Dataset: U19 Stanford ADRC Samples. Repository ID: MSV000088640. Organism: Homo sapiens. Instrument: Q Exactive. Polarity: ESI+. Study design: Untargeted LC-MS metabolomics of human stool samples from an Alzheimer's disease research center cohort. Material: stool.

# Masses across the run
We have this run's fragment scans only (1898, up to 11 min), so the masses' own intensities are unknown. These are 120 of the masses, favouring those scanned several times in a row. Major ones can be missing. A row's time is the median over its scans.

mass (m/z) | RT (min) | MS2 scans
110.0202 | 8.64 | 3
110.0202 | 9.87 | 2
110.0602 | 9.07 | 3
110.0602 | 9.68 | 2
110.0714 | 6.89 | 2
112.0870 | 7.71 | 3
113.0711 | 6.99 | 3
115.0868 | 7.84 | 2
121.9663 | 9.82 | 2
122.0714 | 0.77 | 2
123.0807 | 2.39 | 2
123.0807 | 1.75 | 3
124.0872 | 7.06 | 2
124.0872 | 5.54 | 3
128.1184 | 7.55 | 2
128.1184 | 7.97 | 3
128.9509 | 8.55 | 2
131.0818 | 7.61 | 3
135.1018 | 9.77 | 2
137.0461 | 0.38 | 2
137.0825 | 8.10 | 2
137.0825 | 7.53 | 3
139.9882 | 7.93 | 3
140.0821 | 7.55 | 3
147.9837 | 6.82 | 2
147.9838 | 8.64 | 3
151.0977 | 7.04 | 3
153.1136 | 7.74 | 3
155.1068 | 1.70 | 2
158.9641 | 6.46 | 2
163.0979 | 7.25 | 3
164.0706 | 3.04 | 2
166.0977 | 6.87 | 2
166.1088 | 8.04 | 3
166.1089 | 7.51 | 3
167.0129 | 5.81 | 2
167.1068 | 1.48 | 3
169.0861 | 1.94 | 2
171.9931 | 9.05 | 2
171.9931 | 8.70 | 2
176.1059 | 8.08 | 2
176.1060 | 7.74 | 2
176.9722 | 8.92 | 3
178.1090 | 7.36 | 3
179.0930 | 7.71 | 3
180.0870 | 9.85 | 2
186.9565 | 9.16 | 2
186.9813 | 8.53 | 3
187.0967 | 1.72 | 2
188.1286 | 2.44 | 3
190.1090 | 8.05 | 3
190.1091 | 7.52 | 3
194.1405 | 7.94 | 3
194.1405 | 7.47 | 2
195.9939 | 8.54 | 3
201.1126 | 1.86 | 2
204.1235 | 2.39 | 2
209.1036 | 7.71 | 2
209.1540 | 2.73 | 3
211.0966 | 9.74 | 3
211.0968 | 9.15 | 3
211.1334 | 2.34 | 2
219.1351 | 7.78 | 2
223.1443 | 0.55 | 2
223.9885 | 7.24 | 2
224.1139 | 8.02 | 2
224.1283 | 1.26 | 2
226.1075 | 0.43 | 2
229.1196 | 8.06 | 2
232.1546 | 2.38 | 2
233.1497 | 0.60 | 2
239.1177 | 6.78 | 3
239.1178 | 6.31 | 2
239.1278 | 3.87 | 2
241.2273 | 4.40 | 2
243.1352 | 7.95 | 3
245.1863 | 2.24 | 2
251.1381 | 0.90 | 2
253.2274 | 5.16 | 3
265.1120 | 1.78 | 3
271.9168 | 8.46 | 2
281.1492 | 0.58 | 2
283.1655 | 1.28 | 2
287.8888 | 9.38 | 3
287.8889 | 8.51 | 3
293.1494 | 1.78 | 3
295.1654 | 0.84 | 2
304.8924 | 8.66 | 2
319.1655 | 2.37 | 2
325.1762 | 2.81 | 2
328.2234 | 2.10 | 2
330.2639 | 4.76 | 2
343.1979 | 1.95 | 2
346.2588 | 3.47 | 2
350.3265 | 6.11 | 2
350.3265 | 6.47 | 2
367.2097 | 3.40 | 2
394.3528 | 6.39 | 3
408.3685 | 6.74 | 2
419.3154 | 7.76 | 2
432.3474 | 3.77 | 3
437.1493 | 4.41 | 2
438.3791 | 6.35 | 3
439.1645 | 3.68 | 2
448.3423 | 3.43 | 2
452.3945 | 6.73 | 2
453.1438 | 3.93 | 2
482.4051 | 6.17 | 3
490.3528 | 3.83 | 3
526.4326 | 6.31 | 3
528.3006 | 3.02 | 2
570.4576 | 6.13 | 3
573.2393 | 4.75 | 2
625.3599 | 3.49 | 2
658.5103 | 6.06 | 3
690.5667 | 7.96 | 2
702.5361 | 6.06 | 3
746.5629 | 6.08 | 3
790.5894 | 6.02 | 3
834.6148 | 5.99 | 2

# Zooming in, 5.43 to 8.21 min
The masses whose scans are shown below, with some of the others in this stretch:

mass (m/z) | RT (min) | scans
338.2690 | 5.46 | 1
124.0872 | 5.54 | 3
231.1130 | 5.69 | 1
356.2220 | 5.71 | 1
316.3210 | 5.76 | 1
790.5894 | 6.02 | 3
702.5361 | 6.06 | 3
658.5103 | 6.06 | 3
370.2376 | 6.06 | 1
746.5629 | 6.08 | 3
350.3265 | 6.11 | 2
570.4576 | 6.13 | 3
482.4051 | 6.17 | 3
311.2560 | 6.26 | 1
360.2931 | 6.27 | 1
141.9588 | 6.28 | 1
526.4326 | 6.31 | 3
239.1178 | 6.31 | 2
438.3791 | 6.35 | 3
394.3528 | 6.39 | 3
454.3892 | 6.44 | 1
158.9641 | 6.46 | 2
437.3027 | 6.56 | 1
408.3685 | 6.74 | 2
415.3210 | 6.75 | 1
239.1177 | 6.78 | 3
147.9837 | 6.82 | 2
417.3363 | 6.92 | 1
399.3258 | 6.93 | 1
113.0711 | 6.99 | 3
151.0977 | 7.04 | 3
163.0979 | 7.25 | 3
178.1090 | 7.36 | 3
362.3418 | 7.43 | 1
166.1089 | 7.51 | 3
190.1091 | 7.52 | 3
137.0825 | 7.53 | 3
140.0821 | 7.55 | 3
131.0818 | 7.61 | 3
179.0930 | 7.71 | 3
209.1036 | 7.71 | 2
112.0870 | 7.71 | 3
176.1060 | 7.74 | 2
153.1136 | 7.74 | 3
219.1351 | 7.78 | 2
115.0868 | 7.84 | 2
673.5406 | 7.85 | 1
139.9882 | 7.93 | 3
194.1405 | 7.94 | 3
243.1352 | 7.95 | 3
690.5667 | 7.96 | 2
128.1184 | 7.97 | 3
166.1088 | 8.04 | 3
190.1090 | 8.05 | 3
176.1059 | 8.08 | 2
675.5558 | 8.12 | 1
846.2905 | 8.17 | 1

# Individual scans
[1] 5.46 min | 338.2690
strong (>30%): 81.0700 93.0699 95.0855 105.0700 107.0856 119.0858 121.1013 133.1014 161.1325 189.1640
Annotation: Composition C20H36NO3+; not identified further. (p = 1.00).
Annotated peaks: 81.0700 C6H9+ | 93.0699 C7H9+ | 95.0855 C7H11+ | 105.0700 C8H9+ | 107.0856 C8H11+ | 119.0858 C9H11+ | 121.1013 C9H13+ | 133.1014 C10H13+ | 161.1325 C12H17+ | 189.1640 C14H21+

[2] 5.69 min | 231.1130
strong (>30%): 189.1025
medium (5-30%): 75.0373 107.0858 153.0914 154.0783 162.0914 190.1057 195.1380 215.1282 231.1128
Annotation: Composition C13H15N2O2+; not identified further. (p = 1.00).
Ranked candidates for C13H14N2O2 [M+H]+: COc1ccc2[nH]c3c(c2c1)CCN3C(C)=O 0.09 | 1-(7-methoxy-2-methyl-1,3-benzodiazepin-3-yl)ethanone, COc1ccc2c(c1)C=CN(C(C)=O)C(C)=N2 0.04 | none of these 0.87
Annotated peaks: 107.0858 C8H11+ | 153.0914 C9H13O2+ | 162.0914 C10H12NO+ | 189.1025 C11H13N2O+ | 231.1128 precursor

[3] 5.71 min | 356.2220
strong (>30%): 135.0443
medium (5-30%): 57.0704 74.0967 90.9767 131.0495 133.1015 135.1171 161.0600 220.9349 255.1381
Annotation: Composition C22H30NO3+; not identified further. (p = 1.00).
Annotated peaks: 57.0704 C4H9+ | 74.0967 C4H12N+ | 131.0495 C9H7O+ | 133.1015 C10H13+ | 135.0443 C8H7O2+ | 135.1171 C10H15+ | 161.0600 C10H9O2+ | 255.1381 C17H19O2+

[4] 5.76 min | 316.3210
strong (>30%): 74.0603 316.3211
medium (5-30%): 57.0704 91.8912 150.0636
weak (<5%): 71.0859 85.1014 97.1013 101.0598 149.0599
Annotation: C19H42NO2+; most likely C19H41NO2 as [M+H]+. No structure assigned. (p = 0.93).
Annotated peaks: 57.0704 C4H9+ | 71.0859 C5H11+ | 74.0603 C3H8NO+ | 85.1014 C6H13+ | 316.3211 precursor

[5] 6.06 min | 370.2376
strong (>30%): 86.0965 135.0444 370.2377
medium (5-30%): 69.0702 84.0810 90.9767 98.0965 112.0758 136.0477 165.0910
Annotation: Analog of Piperolein B (O=C(CCCCCCC=Cc1ccc2c(c1)OCO2)N1CCCCC1); mass difference +26.0157, +C2H2. Likely C23H31NO3, observed as [M+H]+. The formula is firmer than the structure.
Annotated peaks: 69.0702 C5H9+ | 84.0810 C5H10N+ | 86.0965 C5H12N+ | 98.0965 C6H12N+ | 112.0758 C6H10NO+ | 135.0444 C8H7O2+ | 370.2377 precursor

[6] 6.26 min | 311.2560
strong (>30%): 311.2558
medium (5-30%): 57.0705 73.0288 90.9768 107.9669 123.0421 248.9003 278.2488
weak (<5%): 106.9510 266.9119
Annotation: Composition C17H36NaO3+; not identified further. Another ion of the same compound would help confirm this.

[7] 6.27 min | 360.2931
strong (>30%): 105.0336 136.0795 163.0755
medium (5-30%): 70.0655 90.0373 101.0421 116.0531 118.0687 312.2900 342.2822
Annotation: Tentative composition C20H42NO2S+. (p = 0.60).
Annotated peaks: 70.0655 C4H8N+ | 90.0373 C3H8NS+ | 101.0421 C5H9S+ | 116.0531 C5H10NS+ | 118.0687 C5H12NS+ | 136.0795 C5H14NOS+ | 312.2900 C19H38NO2+ | 342.2822 C20H40NOS+

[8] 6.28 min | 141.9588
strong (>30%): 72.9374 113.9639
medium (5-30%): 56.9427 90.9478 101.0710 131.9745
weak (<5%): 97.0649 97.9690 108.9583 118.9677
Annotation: Likely inorganic or metal-containing ion. (p = 0.80)

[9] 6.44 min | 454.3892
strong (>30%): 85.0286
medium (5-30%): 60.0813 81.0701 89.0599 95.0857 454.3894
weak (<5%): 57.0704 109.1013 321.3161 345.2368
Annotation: Composition C27H52NO4+; not identified further. (p = 0.98).
Annotated peaks: 60.0813 C3H10N+ | 81.0701 C6H9+ | 85.0286 C4H5O2+ | 95.0857 C7H11+ | 454.3894 precursor

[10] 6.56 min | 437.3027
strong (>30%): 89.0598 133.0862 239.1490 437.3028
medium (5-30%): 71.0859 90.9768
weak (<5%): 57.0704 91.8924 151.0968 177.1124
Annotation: Tentative composition C27H42NaO3+. Another ion of the same compound would help confirm this. (p = 0.80).
Annotated peaks: 57.0704 C4H9+ | 71.0859 C5H11+ | 437.3028 precursor

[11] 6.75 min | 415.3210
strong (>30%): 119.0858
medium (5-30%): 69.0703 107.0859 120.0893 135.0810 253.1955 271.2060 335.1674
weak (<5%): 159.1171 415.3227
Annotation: Tentatively diosgenin, CC1CCC2(OC1)OC1CC3C4CC=C5CC(O)CCC5(C)C4CCC3(C)C1C2C (C27H42O3, [M+H]+). (p = 0.59).
Ranked candidates for C27H42O3 [M+H]+: diosgenin, CC1CCC2(OC1)OC1CC3C4CC=C5CC(O)CCC5(C)C4CCC3(C)C1C2C 0.59 | CC1CCC2(OC1)OC1CC3C4CC(O)C5CC=CCC5(C)C4CCC3(C)C1C2C 0.09 | CC1CCC2(OC1)OC1CC3C4CC=C5CC(O)CCC5(C)C4CCC3C1(C)C2C 0.06 | CC1CCC2(OC1)OC1C(O)C3C4CCC5CC=CCC5(C)C4CCC3(C)C1C2C 0.04 | none of these 0.22
Annotated peaks: 69.0703 C5H9+ | 107.0859 C8H11+ | 119.0858 C9H11+ | 135.0810 C9H11O+ | 159.1171 C12H15+ | 253.1955 C19H25+ | 271.2060 C19H27O+ | 415.3227 precursor

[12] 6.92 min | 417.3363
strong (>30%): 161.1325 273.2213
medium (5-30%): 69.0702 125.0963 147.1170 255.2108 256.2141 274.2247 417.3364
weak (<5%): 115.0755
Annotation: C27H44O3, seen as [M+H]+. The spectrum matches Tigogenin, CC1CCC2(OC1)OC1CC3C4CCC5CC(O)CCC5(C)C4CCC3(C)C1C2C (MSI level 2).
Annotated peaks: 69.0702 C5H9+ | 115.0755 C6H11O2+ | 125.0963 C8H13O+ | 147.1170 C11H15+ | 161.1325 C12H17+ | 255.2108 C19H27+ | 273.2213 C19H29O+ | 417.3364 precursor

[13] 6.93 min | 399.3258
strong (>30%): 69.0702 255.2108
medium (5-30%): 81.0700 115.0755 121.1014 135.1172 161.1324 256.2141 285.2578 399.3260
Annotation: Elutes with scan 12, and the two masses fit one molecule, C27H44O3, as [M+H]+ there and [M+H-H2O]+ here. That would make the ion C27H43O2+.
Annotated peaks: 69.0702 C5H9+ | 81.0700 C6H9+ | 115.0755 C6H11O2+ | 121.1014 C9H13+ | 135.1172 C10H15+ | 161.1324 C12H17+ | 255.2108 C19H27+ | 285.2578 C21H33+ | 399.3260 precursor

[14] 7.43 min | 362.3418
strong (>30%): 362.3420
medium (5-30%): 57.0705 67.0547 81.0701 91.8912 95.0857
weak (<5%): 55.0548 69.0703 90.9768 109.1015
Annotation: Composition C24H44NO+; not identified further. (p = 1.00).
Annotated peaks: 55.0548 C4H7+ | 57.0705 C4H9+ | 67.0547 C5H7+ | 69.0703 C5H9+ | 81.0701 C6H9+ | 95.0857 C7H11+ | 109.1015 C8H13+ | 362.3420 precursor

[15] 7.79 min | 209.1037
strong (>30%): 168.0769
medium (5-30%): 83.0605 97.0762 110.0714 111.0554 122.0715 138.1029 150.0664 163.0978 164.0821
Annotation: Tentative composition C9H13N4O2+. (p = 0.88).
Annotated peaks: 83.0605 C4H7N2+ | 97.0762 C5H9N2+ | 110.0714 C5H8N3+ | 111.0554 C5H7N2O+ | 122.0715 C6H8N3+ | 138.1029 C7H12N3+ | 150.0664 C7H8N3O+ | 163.0978 C8H11N4+ | 164.0821 C8H10N3O+ | 168.0769 C7H10N3O2+

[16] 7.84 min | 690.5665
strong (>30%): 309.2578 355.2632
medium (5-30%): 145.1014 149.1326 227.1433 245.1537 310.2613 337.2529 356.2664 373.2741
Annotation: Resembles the [M+NH4]+ spectrum of *OC1CCC2(C)C(CCC3C2CC(=O)C2(C)C(C(C)CCC(=O)O)CCC32)C1 with * = one 18:1 acyl chain (m/z 672.5562); the precursor differs by +H2O. That gives C42H76NO6+. The formula is firmer than the structure.
Annotated peaks: 145.1014 C11H13+ | 149.1326 C11H17+ | 227.1433 C16H19O+ | 245.1537 C16H21O2+ | 309.2578 C23H33+ | 337.2529 C24H33O+ | 355.2632 C24H35O2+ | 373.2741 C24H37O3+

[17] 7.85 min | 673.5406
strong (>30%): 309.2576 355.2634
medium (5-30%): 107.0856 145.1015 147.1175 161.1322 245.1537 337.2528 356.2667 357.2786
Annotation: [M+H]+ of C42H72O6; a weak lead is CCCCCCCCC=CCCCCCCCC(=O)OC1CCC2(C)C(C1)CC(O)C1C2CC(O)C2(C)C(C(C)CCC(=O)O)CCC12 or something close to it. (p = 0.65).
Annotated peaks: 107.0856 C8H11+ | 145.1015 C11H13+ | 147.1175 C11H15+ | 161.1322 C12H17+ | 245.1537 C16H21O2+ | 309.2576 C23H33+ | 337.2528 C24H33O+ | 355.2634 C24H35O2+ | 357.2786 C24H37O2+

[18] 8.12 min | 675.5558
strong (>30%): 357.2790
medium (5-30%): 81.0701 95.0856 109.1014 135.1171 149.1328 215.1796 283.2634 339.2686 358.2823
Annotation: Composition C42H75O6+; not identified further. (p = 0.90).
Annotated peaks: 81.0701 C6H9+ | 95.0856 C7H11+ | 109.1014 C8H13+ | 135.1171 C10H15+ | 149.1328 C11H17+ | 215.1796 C16H23+ | 283.2634 C18H35O2+ | 339.2686 C24H35O+ | 357.2790 C24H37O2+

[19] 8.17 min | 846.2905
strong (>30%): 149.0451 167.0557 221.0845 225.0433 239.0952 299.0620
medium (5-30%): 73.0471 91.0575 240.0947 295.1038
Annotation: Likely siloxane background ion. (p = 0.95)

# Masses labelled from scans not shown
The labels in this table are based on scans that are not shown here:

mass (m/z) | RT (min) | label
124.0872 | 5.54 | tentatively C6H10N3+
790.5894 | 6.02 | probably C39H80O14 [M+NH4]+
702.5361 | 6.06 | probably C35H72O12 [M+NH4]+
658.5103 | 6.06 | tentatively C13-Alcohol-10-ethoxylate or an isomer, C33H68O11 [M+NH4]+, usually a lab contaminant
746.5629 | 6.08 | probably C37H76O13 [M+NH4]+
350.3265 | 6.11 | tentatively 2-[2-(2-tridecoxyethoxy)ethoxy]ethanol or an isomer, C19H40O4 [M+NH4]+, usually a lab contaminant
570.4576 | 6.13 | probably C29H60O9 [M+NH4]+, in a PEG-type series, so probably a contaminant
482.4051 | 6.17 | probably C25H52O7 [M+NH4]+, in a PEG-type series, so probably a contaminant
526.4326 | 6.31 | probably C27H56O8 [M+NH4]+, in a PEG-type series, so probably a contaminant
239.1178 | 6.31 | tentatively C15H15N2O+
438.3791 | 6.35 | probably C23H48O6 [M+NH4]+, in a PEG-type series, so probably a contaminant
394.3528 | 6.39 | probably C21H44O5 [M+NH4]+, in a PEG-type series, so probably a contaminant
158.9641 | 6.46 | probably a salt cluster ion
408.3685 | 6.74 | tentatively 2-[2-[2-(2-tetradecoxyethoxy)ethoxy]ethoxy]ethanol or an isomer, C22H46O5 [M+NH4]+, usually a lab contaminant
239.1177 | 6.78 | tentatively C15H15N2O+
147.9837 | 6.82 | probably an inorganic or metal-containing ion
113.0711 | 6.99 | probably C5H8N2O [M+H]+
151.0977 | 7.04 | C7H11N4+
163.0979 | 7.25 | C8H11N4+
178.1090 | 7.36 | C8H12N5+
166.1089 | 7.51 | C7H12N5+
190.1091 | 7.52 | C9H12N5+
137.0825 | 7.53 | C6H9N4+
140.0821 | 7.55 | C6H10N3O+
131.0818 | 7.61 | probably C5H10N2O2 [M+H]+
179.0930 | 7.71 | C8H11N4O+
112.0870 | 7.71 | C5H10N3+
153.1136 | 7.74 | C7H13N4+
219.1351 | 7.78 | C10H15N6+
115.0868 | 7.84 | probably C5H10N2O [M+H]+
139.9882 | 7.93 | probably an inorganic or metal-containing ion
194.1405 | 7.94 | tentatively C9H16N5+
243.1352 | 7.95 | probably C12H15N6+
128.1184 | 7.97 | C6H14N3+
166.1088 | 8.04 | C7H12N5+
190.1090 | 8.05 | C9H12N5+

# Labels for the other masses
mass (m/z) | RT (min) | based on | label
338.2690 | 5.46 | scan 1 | C20H36NO3+
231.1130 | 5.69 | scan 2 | C13H15N2O2+
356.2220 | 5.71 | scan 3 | C22H30NO3+
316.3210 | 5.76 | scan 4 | probably C19H41NO2 [M+H]+
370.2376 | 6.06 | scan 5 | probably C23H31NO3 [M+H]+
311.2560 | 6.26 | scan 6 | probably C17H36NaO3+
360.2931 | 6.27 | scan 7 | tentatively C20H42NO2S+
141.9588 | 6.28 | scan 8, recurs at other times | probably an inorganic or metal-containing ion (perhaps background, or a peak's tail)
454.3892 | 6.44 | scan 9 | C27H52NO4+
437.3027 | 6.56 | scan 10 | tentatively C27H42NaO3+
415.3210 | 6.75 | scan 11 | tentatively diosgenin, C27H42O3 [M+H]+
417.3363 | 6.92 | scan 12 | putatively Tigogenin, C27H44O3 [M+H]+
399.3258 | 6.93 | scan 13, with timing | probably [M+H-H2O]+ of the molecule that gives 417.3363 (putatively Tigogenin)
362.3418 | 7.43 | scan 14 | C24H44NO+
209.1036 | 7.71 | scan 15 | tentatively C9H13N4O2+
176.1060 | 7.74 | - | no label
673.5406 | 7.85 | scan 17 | tentatively CCCCCCCCC=CCCCCCCCC(=O)OC1CCC2(C)C(C1)CC(O)C1C2CC(O)C2(C)C(C(C)CCC(=O)O)CCC12 or an isomer, C42H72O6 [M+H]+
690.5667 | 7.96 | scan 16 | C42H76NO6+
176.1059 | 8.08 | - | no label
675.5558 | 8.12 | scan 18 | C42H75O6+
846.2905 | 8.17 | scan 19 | probably a siloxane background ion

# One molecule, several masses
- At 6.92 min, 2 masses probably come from one molecule, putatively Tigogenin (C27H44O3): 417.3363 [M+H]+ and 399.3258 [M+H-H2O]+.